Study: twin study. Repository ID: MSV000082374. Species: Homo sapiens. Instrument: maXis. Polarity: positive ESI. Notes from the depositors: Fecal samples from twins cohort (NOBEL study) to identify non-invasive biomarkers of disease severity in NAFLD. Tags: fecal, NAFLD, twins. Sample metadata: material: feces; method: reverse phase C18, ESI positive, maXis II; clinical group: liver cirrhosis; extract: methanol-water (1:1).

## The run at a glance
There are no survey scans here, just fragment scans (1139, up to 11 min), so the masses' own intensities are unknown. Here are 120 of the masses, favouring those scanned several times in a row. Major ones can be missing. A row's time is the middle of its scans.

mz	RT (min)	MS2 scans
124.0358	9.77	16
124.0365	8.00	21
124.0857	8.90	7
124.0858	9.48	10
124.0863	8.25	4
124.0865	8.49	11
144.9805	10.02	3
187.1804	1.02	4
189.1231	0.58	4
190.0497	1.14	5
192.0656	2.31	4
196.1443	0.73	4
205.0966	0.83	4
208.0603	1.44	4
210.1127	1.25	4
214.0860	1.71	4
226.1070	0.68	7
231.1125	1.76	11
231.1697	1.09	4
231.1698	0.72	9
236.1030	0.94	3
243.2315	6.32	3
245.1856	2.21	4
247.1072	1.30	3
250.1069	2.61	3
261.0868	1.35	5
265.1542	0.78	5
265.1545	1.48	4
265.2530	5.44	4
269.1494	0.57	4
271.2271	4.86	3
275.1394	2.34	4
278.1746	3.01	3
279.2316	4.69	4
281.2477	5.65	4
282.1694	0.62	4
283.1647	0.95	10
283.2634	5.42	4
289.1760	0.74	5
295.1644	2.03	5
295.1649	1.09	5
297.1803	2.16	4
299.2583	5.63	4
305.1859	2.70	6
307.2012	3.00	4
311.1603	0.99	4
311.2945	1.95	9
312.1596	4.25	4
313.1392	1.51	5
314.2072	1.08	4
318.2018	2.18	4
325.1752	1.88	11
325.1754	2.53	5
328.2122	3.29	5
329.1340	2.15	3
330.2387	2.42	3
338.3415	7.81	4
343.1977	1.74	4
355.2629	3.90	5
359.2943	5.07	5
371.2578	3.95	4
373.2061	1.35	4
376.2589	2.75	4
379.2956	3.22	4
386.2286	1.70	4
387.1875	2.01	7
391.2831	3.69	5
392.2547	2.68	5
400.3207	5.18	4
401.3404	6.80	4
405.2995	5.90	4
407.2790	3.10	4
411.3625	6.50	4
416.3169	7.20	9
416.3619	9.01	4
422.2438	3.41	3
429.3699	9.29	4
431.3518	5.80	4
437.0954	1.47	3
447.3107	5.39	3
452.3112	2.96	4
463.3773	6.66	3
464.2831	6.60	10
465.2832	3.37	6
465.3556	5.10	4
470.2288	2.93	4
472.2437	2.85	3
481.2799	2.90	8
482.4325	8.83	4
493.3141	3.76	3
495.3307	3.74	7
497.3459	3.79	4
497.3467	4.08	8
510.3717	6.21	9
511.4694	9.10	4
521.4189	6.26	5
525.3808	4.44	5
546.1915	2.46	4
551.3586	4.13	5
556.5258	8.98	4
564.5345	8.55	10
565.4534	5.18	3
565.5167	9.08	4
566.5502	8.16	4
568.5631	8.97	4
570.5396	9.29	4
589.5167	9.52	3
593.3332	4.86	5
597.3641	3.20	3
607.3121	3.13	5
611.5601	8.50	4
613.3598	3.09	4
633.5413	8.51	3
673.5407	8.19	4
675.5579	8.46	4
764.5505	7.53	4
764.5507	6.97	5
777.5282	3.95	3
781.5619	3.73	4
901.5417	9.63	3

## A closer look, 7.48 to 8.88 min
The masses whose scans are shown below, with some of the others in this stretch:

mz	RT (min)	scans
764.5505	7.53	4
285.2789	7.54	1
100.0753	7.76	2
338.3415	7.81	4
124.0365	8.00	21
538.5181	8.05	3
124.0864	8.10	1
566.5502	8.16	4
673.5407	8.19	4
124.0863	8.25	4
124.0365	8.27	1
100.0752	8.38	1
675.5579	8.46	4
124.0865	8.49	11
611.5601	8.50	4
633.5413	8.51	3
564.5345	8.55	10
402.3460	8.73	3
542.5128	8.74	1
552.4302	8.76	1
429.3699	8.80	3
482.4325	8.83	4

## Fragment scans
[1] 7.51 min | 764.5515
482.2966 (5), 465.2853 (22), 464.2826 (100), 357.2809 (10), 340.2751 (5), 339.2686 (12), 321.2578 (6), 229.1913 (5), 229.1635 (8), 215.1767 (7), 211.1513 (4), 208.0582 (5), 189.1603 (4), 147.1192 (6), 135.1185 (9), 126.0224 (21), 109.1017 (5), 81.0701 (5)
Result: [M+H]+ of C44H77NO7S; a weak lead is CCCCCCCCC=CCCCCCCCC(=O)OC1CCC2(C)C(CCC3C2CC(O)C2(C)C(C(C)CCC(=O)NCCS(=O)(=O)O)CCC32)C1 or something close to it. Likely class: Steroids and steroid derivatives.
Assigned peaks: 464.2826 = C26H42NO4S+; 357.2809 = C21H41O2S+; 339.2686 = C24H35O+; 321.2578 = C24H33+; 147.1192 = C8H19S+; 126.0224 = C2H8NO3S+; 109.1017 = C8H13+; 81.0701 = C6H9+

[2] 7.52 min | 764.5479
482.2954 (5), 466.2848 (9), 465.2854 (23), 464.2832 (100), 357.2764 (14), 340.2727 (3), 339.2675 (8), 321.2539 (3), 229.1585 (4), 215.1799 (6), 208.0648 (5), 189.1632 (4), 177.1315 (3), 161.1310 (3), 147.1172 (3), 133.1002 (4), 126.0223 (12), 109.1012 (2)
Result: [M+H]+ of C44H77NO7S; a weak lead is CCCCCCCCC=CCCCCCCCC(=O)OC1CCC2(C)C(CCC3C2CC(O)C2(C)C(C(C)CCC(=O)NCCS(=O)(=O)O)CCC32)C1 or something close to it. Likely class: Steroids and steroid derivatives.
Assigned peaks: 464.2832 = C26H42NO4S+; 339.2675 = C24H35O+; 215.1799 = C16H23+; 126.0223 = C2H8NO3S+

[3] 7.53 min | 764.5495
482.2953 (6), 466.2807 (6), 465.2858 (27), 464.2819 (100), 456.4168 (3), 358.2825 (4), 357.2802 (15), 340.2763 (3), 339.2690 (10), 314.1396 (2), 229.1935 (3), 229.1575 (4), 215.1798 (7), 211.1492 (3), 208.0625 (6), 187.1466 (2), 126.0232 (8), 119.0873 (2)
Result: [M+H]+ of C44H77NO7S; a weak lead is CCCCCCCCC=CCCCCCCCC(=O)OC1CCC2(C)C(CCC3C2CC(O)C2(C)C(C(C)CCC(=O)NCCS(=O)(=O)O)CCC32)C1 or something close to it. Likely class: Steroids and steroid derivatives.
Assigned peaks: 466.2807 = C22H44NO7S+; 464.2819 = C26H42NO4S+; 357.2802 = C21H41O2S+; 215.1798 = C16H23+; 208.0625 = C7H14NO4S+

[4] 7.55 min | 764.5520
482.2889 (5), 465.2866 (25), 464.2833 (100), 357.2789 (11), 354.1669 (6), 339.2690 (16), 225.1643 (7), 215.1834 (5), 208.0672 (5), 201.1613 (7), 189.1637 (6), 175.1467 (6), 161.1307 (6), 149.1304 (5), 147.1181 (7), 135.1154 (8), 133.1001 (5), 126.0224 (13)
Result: [M+H]+ of C44H77NO7S; a weak lead is CCCCCCCCC=CCCCCCCCC(=O)OC1CCC2(C)C(CCC3C2CC(O)C2(C)C(C(C)CCC(=O)NCCS(=O)(=O)O)CCC32)C1 or something close to it. Likely class: Steroids and steroid derivatives.
Assigned peaks: 464.2833 = C26H42NO4S+; 357.2789 = C24H37O2+; 189.1637 = C14H21+; 133.1001 = C10H13+; 126.0224 = C2H8NO3S+

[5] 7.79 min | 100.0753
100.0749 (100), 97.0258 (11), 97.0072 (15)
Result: Tentative composition C5H10NO+. Possibly formed in the source.

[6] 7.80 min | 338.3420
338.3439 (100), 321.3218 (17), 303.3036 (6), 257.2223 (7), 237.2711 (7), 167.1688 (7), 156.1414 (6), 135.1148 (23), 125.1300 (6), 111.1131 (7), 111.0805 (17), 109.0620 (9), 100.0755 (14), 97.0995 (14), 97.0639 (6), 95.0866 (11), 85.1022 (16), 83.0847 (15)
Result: Mass differences fit H2O + NH3 to 303.3036. Small ions: 111.0805 C7H11O+, 100.0755 C5H10NO+, 83.0847 C6H11+.

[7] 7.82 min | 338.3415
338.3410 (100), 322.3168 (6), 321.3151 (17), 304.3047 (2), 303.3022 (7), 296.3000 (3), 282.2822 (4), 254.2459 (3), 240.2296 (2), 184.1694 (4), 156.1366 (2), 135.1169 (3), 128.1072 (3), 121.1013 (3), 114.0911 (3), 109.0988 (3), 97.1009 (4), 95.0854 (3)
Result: Likely the lipid FA 22:1 amide (C22H43NO, [M+H]+).

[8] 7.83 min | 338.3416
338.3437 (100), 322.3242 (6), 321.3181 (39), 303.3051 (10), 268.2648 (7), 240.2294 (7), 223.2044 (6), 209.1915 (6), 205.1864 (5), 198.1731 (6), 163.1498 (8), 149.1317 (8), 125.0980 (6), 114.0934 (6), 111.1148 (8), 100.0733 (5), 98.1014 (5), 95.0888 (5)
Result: Mass differences fit H2O + NH3 to 303.3051.

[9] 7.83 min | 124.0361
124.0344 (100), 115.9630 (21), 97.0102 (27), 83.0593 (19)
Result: Tentative composition C4H7NNaO2+. A better scan would help confirm this.

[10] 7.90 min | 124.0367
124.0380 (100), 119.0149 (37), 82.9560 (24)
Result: Tentative composition C4H7NNaO2+. A better scan would help confirm this.

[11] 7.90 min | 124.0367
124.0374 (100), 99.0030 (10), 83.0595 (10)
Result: Tentative composition C4H7NNaO2+. A better scan would help confirm this.

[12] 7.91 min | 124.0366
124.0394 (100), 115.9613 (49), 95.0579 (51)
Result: Tentative composition C4H7NNaO2+. A better scan would help confirm this.

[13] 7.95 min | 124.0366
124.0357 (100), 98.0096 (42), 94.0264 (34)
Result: Tentative composition C4H7NNaO2+. A better scan would help confirm this.

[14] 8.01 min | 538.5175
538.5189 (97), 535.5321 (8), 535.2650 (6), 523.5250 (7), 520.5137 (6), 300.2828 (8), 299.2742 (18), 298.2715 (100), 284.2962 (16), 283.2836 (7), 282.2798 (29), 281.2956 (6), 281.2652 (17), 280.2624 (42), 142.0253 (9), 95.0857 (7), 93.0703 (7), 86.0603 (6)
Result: Tentative composition C34H68NO3+.

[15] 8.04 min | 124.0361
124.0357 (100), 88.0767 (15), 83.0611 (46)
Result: Tentative composition C4H7NNaO2+. A better scan would help confirm this.

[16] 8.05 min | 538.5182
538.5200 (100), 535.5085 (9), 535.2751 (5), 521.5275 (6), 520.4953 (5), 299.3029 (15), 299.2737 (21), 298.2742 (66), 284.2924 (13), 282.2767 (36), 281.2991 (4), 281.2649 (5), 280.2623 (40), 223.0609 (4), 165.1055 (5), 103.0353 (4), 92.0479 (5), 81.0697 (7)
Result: Tentative composition C34H68NO3+.
Assigned peaks: 538.5200 = precursor; 298.2742 = C18H36NO2+; 280.2623 = C18H34NO+; 81.0697 = C6H9+

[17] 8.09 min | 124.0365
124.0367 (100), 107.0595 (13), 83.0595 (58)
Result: Tentative composition C4H7NNaO2+. A better scan would help confirm this.

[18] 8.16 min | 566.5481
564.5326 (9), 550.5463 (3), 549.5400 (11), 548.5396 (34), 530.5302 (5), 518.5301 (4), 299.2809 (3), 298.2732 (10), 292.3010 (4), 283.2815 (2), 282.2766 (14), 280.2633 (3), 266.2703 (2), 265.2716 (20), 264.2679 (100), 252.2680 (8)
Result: Cer 18:1;O2/18:0, C36H71NO3, [M+H]+; ceramide by its class-specific fragments.
Assigned peaks: 548.5396 = C36H70NO2+ (H2O lost); 530.5302 = C36H68NO+ (2 H2O lost); 518.5301 = C35H68NO+ (CH4O2 lost); 298.2732 = C18H36NO2+; 264.2679 = C18H34N+; 252.2680 = C17H34N+

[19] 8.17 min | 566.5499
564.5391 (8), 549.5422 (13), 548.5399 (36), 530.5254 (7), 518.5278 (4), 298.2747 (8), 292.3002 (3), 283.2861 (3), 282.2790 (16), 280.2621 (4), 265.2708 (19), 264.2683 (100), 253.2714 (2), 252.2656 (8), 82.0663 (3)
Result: Level 3: Cer 18:1;O2/18:0 | C36H71NO3 | [M+H]+.
Assigned peaks: 548.5399 = C36H70NO2+ (H2O lost); 518.5278 = C35H68NO+ (CH4O2 lost); 282.2790 = C18H36NO+; 264.2683 = C18H34N+

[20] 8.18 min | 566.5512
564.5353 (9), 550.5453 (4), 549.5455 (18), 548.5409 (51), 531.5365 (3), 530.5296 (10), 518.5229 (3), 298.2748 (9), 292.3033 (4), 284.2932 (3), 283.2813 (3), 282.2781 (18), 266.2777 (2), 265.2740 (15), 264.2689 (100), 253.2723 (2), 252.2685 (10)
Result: Fragments are those of a ceramide. Mass fits Cer 18:1;O2/18:0, C36H71NO3, as [M+H]+.
Assigned peaks: 548.5409 = C36H70NO2+ (H2O lost); 530.5296 = C36H68NO+ (2 H2O lost); 282.2781 = C18H36NO+; 264.2689 = C18H34N+; 252.2685 = C17H34N+

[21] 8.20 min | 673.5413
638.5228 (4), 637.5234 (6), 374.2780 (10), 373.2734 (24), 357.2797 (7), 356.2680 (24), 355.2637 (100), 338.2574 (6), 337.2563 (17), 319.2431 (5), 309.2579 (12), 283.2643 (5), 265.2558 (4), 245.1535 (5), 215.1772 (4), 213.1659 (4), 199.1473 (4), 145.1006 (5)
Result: C42H73O6+; most likely C42H72O6 as [M+H]+. No structure assigned. Likely class: Steroids and steroid derivatives.
Possible structures for C42H72O6 [M+H]+ (probability): CCCCCCC(O)CCCCCCCCCCC(=O)OC1CCC2(C)C(CCC3C2CC(=O)C2(C)C(C(C)CCC(=O)O)CCC32)C1 (in silico) (0.09); CCCCCCCCC=CCCCCCCCC(=O)OC1CCC2(C)C(C1)CC(O)C1C2CC(O)C2(C)C(C(C)CCC(=O)O)CCC12 (0.07); not listed (0.84)
Assigned peaks: 373.2734 = C24H37O3+; 355.2637 = C24H35O2+; 337.2563 = C17H37O6+; 309.2579 = C23H33+; 245.1535 = C16H21O2+; 199.1473 = C15H19+; 145.1006 = C11H13+

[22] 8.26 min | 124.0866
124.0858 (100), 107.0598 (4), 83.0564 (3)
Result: Composition C6H10N3+; not identified further.
Assigned peaks: 124.0858 = precursor; 107.0598 = C6H7N2+ (NH3 lost)

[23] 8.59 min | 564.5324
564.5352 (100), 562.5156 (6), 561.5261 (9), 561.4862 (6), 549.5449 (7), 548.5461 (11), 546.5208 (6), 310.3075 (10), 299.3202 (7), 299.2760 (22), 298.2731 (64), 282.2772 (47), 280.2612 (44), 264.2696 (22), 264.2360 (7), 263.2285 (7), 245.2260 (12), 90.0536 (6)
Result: Cer 18:1;O2/18:1, C36H69NO3, [M+H]+; ceramide by its class-specific fragments.
Assigned peaks: 564.5352 = precursor; 546.5208 = C36H68NO2+ (H2O lost); 298.2731 = C18H36NO2+; 245.2260 = C18H29+

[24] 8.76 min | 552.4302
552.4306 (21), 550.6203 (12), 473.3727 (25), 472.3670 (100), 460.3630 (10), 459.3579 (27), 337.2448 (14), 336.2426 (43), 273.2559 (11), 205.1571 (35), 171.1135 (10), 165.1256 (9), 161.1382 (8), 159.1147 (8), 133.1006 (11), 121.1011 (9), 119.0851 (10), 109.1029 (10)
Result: Small ions: 133.1006 C10H13+, 121.1011 C9H13+, 119.0851 C9H11+.

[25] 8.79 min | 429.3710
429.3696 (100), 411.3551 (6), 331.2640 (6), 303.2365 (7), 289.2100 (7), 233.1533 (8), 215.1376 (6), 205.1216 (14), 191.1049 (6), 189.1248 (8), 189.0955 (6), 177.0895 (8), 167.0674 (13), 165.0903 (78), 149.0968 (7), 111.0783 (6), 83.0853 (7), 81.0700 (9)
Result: Composition C29H49O2+; not identified further.
Assigned peaks: 429.3696 = precursor; 233.1533 = C15H21O2+; 205.1216 = C13H17O2+; 165.0903 = C10H13O2+; 83.0853 = C6H11+; 81.0700 = C6H9+

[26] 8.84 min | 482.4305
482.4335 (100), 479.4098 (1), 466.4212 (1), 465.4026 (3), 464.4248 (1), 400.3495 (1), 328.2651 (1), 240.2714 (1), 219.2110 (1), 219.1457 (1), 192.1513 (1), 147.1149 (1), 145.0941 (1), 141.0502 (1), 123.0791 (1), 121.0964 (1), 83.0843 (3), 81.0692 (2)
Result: Mass differences fit NH3 to 465.4026. Small ions: 121.0964 C4H13N2O2+, 81.0692 C6H9+.

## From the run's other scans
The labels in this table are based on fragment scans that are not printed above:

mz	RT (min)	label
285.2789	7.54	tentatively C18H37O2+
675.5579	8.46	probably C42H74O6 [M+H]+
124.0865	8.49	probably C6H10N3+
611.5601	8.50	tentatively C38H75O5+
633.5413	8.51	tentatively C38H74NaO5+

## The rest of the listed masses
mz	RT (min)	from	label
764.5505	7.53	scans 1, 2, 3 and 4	tentatively CCCCCCCCC=CCCCCCCCC(=O)OC1CCC2(C)C(CCC3C2CC(O)C2(C)C(C(C)CCC(=O)NCCS(=O)(=O)O)CCC32)C1 or an isomer, C44H77NO7S [M+H]+
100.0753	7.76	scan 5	tentatively C5H10NO+
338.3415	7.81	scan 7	likely FA 22:1 amide, C22H43NO [M+H]+, usually a lab contaminant
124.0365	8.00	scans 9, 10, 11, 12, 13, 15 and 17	tentatively C4H7NNaO2+
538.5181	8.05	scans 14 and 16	tentatively C34H68NO3+
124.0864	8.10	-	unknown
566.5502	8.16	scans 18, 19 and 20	Cer 18:1;O2/18:0, C36H71NO3 [M+H]+
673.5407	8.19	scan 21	probably C42H72O6 [M+H]+
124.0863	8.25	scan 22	C6H10N3+
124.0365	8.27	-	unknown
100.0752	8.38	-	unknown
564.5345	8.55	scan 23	Cer 18:1;O2/18:1, C36H69NO3 [M+H]+
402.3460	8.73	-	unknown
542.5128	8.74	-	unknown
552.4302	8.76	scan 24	unknown
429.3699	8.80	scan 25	C29H49O2+
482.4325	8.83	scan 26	unknown